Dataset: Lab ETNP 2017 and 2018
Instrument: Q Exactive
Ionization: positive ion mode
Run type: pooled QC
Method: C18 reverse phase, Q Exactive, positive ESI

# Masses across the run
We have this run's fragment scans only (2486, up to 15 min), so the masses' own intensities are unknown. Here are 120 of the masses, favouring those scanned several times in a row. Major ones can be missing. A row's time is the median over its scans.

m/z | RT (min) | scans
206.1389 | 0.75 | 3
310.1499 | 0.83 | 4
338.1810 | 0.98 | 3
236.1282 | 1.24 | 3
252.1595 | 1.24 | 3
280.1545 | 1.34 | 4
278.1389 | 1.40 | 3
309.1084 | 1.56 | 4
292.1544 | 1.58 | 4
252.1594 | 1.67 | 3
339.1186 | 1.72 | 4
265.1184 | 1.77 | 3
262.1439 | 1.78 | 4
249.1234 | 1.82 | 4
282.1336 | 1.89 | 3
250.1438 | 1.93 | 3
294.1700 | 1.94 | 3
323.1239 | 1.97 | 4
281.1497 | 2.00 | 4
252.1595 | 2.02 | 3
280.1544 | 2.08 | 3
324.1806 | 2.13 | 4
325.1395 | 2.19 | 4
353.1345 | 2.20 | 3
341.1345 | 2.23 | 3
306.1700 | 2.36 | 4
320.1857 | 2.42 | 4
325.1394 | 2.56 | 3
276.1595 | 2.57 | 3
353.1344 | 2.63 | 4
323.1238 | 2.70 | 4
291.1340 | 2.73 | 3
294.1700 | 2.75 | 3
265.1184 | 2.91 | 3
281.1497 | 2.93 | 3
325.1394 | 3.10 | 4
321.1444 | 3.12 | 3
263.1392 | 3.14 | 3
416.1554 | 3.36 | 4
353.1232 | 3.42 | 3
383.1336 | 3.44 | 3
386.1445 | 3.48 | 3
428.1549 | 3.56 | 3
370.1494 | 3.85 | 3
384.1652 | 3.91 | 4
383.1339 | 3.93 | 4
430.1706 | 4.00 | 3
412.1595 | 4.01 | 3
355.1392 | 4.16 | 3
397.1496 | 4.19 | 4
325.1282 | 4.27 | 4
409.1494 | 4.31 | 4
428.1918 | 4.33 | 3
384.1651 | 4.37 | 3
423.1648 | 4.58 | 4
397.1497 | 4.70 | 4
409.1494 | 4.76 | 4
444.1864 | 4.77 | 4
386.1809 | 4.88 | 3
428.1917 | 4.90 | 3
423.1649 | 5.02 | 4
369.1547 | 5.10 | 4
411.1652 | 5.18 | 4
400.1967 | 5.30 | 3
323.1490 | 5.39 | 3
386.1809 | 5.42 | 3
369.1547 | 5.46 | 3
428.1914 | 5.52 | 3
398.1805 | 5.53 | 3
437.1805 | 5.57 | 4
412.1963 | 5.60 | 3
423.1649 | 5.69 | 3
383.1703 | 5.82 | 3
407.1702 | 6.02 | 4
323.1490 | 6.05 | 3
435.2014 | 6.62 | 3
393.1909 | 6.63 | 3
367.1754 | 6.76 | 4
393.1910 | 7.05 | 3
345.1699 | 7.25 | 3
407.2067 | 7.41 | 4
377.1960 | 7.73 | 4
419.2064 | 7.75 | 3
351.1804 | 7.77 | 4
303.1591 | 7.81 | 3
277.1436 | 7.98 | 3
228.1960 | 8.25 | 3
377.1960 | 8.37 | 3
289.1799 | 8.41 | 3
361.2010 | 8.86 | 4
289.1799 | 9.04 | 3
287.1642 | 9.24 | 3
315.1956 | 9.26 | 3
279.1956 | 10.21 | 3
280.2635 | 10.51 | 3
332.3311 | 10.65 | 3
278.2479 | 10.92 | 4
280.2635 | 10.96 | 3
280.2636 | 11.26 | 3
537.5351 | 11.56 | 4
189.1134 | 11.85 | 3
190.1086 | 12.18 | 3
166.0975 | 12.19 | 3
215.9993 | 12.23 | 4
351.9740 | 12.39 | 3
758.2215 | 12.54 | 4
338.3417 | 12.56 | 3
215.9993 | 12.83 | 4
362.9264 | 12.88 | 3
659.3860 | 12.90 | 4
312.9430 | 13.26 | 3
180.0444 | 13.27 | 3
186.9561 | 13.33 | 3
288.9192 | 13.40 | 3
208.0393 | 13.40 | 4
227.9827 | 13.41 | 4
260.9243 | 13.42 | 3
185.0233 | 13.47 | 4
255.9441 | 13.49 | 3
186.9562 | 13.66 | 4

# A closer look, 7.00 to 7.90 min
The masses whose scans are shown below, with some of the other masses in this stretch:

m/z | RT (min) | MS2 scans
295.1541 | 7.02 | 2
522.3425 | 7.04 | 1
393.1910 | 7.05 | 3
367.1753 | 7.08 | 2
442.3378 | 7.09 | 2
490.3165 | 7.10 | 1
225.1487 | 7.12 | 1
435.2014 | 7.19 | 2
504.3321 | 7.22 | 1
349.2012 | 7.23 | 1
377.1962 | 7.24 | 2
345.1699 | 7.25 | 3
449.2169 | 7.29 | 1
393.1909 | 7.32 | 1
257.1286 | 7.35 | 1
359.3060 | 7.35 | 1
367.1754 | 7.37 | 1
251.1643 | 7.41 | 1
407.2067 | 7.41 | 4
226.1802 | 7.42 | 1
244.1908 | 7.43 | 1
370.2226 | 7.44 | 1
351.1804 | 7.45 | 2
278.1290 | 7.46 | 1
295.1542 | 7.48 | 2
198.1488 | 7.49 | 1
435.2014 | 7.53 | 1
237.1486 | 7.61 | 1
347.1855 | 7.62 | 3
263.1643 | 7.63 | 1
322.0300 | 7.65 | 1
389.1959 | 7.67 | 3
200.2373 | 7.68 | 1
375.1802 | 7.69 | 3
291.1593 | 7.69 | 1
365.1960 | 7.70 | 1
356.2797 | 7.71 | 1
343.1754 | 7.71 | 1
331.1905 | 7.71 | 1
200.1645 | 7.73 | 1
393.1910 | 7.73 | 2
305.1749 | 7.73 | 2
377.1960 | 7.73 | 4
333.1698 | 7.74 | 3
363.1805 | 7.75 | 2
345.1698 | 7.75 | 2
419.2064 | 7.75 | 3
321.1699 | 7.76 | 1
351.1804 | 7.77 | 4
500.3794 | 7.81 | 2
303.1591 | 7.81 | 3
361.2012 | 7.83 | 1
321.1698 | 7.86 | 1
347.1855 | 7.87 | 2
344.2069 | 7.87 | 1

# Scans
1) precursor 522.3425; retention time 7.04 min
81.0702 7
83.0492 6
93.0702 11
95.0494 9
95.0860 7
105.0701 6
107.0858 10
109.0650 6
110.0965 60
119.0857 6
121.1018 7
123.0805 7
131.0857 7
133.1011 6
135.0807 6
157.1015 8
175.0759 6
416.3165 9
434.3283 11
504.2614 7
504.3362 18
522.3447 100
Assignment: Ion formula probably C29H48NO7+. Estimated probability 0.81.

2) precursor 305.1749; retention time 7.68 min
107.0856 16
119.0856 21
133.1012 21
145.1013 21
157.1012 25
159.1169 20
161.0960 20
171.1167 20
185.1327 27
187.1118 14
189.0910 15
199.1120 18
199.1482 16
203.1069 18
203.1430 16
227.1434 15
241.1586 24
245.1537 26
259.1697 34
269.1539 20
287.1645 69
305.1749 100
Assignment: Ion formula C18H25O4+; adduct and structure open. Estimated probability 1.00.

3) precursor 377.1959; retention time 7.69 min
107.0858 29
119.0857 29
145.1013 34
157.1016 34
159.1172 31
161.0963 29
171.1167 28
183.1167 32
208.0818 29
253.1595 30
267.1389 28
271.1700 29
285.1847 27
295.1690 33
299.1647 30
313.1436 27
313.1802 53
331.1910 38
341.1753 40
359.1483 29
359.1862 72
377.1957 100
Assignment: Likely formula C21H28O6 ([M+H]+, ion C21H29O6+). Estimated probability 0.92.

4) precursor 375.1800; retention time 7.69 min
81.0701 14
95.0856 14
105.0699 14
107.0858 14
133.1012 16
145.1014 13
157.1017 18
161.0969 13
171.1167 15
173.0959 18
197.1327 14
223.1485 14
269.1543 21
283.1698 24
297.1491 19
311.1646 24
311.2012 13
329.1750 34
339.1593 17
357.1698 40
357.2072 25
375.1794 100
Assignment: Ion formula C21H27O6+; adduct and structure open. Estimated probability 1.00.

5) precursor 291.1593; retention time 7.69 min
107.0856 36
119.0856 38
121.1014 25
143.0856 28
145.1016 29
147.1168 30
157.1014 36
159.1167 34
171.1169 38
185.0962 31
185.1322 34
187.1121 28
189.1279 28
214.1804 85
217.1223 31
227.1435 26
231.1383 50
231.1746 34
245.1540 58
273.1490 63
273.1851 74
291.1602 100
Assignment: Ion formula C17H23O4+; adduct and structure open. Estimated probability 1.00.

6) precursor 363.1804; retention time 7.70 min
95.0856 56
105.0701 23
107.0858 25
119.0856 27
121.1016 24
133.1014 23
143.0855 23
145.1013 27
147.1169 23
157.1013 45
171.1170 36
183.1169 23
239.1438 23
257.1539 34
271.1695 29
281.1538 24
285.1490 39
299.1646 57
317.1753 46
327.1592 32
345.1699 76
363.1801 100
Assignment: Ion formula C20H27O6+; adduct and structure open. Estimated probability 1.00.

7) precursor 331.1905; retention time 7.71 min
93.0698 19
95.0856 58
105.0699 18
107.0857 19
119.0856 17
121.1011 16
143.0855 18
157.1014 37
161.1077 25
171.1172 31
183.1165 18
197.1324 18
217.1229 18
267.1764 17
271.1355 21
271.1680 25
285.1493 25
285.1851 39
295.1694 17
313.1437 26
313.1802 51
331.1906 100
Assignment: Ion formula C20H27O4+; adduct and structure open. Estimated probability 1.00.

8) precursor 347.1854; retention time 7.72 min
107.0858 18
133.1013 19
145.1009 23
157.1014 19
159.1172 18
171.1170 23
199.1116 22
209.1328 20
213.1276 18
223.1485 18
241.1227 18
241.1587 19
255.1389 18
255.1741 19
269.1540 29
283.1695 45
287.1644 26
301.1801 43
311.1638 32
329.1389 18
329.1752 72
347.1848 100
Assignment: Ion formula C20H27O5+; adduct and structure open. Estimated probability 1.00.

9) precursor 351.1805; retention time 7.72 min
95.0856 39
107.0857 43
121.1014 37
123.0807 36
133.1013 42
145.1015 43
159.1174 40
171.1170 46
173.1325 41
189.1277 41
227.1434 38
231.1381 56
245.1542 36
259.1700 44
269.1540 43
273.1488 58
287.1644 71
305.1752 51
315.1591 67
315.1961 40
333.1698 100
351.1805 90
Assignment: Likely formula C19H26O6 ([M+H]+, ion C19H27O6+). Estimated probability 0.89.

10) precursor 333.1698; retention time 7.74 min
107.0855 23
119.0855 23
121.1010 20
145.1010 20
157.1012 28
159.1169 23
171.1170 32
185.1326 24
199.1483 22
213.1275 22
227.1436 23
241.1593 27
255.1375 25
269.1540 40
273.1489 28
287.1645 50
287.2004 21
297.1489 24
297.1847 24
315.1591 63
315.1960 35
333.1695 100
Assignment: Ion formula C19H25O5+; adduct and structure open. Estimated probability 1.00.

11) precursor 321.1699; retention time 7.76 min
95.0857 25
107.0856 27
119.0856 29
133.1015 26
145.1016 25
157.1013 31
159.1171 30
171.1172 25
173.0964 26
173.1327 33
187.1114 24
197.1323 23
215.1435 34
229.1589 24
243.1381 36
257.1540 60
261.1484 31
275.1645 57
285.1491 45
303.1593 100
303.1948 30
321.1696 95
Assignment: Ion formula C18H25O5+; adduct and structure open. Estimated probability 1.00.

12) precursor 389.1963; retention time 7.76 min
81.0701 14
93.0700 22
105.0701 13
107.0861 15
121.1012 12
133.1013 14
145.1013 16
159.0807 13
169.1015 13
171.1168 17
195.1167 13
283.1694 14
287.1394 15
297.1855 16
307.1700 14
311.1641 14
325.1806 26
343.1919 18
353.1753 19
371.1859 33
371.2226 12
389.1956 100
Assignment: Ion formula C22H29O6+; adduct and structure open. Estimated probability 1.00.

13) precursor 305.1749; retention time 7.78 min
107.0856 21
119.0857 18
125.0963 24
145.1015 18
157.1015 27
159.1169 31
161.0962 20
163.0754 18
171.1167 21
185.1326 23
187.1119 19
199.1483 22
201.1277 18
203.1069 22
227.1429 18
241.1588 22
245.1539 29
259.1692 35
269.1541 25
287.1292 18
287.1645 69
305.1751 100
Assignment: Ion formula C18H25O4+; adduct and structure open. Estimated probability 1.00.

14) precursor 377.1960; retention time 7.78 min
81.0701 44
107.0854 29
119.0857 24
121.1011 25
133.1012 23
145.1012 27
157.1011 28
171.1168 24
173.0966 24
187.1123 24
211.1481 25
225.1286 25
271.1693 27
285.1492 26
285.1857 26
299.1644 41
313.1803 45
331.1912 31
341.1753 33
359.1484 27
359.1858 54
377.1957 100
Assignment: Likely formula C21H28O6 ([M+H]+, ion C21H29O6+). Estimated probability 0.85.

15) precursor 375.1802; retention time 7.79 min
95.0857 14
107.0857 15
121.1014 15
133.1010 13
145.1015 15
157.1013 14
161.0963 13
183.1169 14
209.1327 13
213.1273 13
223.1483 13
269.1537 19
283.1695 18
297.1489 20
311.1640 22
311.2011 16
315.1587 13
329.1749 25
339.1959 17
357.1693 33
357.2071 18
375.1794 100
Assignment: Ion formula C21H27O6+; adduct and structure open. Estimated probability 1.00.

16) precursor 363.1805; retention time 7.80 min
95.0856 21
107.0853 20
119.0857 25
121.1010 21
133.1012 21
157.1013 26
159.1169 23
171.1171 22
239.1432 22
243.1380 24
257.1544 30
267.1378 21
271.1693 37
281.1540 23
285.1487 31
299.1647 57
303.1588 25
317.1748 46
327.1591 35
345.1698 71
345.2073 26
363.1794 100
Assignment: Likely formula C20H26O6 ([M+H]+, ion C20H27O6+). Estimated probability 0.92.

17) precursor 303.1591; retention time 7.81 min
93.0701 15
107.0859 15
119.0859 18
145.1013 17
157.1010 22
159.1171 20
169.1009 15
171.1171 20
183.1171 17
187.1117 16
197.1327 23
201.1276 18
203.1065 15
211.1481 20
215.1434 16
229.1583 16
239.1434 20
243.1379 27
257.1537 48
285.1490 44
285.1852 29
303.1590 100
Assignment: Ion formula C18H23O4+; adduct and structure open. Estimated probability 1.00.

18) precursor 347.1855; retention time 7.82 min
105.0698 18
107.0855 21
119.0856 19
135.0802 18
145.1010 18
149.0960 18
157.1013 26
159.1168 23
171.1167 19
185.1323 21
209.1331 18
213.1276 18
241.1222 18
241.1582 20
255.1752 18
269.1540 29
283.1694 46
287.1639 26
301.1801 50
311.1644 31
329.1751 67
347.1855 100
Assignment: Ion formula C20H27O5+; adduct and structure open. Estimated probability 1.00.

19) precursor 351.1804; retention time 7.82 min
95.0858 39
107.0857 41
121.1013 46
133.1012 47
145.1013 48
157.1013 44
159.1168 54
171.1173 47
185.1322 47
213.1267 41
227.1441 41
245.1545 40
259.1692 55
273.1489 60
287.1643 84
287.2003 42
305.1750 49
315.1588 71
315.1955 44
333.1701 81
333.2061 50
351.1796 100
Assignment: Likely formula C19H26O6 ([M+H]+, ion C19H27O6+). Estimated probability 0.90.

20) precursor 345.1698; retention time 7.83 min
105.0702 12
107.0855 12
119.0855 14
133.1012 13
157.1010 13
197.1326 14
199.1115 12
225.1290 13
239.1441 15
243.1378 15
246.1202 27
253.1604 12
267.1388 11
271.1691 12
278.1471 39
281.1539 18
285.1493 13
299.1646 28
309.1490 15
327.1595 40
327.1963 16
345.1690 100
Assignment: Ion formula C20H25O5+; adduct and structure open. Estimated probability 0.99.

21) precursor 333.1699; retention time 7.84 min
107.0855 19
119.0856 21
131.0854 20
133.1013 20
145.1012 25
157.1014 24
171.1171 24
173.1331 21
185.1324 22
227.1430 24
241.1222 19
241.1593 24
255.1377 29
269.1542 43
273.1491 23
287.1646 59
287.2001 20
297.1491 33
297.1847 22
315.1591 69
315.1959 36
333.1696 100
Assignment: Ion formula C19H25O5+; adduct and structure open. Estimated probability 1.00.

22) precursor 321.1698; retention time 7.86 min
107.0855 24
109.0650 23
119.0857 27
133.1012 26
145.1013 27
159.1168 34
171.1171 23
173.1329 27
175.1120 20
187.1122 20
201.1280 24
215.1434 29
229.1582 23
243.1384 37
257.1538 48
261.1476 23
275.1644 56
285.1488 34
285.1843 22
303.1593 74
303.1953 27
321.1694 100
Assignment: Likely formula C18H24O5 ([M+H]+, ion C18H25O5+). Estimated probability 0.88.

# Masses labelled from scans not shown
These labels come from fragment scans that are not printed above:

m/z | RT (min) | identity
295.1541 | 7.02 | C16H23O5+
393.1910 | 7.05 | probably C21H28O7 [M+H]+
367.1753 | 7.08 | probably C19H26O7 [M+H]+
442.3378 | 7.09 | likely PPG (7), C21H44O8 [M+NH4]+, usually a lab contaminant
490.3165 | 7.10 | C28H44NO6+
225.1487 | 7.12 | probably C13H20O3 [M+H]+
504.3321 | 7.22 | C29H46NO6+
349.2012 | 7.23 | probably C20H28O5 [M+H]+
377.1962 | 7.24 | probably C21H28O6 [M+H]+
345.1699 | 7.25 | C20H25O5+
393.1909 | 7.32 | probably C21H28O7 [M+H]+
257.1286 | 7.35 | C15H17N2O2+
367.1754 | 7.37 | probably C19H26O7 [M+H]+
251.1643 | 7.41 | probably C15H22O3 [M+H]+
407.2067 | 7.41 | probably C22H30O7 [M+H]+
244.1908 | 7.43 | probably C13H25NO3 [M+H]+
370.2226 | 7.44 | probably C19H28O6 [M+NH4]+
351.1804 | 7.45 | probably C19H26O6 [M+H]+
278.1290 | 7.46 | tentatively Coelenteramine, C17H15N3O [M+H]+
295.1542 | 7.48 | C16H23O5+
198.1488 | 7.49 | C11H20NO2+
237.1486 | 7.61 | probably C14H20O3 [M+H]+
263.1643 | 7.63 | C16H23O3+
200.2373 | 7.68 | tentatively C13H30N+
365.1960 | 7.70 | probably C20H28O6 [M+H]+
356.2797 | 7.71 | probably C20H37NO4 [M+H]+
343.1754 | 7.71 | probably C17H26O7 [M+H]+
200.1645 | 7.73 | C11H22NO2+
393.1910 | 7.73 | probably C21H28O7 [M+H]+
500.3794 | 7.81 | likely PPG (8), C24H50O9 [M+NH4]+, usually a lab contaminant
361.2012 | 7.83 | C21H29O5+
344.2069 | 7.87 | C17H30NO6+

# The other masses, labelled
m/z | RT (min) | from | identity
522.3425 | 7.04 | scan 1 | tentatively C29H48NO7+
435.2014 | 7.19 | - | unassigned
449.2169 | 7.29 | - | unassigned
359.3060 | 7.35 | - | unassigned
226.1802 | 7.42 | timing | probably [M+H-H2O]+ of the molecule that gives 244.1908 (C13H25NO3)
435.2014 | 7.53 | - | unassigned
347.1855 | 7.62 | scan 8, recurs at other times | C20H27O5+ (perhaps background, or a peak's tail)
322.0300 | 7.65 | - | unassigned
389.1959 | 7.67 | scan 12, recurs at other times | C22H29O6+ (perhaps background, or a peak's tail)
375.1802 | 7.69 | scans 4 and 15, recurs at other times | C21H27O6+ (perhaps background, or a peak's tail)
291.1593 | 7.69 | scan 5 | C17H23O4+
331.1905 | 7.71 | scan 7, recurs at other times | C20H27O4+ (perhaps background, or a peak's tail)
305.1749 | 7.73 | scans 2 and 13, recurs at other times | C18H25O4+ (perhaps background, or a peak's tail)
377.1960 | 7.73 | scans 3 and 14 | probably C21H28O6 [M+H]+
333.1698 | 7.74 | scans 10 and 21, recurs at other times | C19H25O5+ (perhaps background, or a peak's tail)
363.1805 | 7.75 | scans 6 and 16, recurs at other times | probably C20H26O6 [M+H]+ (perhaps background, or a peak's tail)
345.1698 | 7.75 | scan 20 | C20H25O5+
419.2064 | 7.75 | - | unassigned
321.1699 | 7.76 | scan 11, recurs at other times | C18H25O5+ (perhaps background, or a peak's tail)
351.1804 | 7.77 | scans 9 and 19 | probably C19H26O6 [M+H]+
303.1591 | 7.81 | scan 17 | C18H23O4+
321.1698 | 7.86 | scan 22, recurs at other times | probably C18H24O5 [M+H]+ (perhaps background, or a peak's tail)
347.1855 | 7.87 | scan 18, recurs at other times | C20H27O5+ (perhaps background, or a peak's tail)

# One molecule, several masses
- At 7.43 min, 2 masses probably come from one molecule, C13H25NO3: 244.1908 [M+H]+ and 226.1802 [M+H-H2O]+.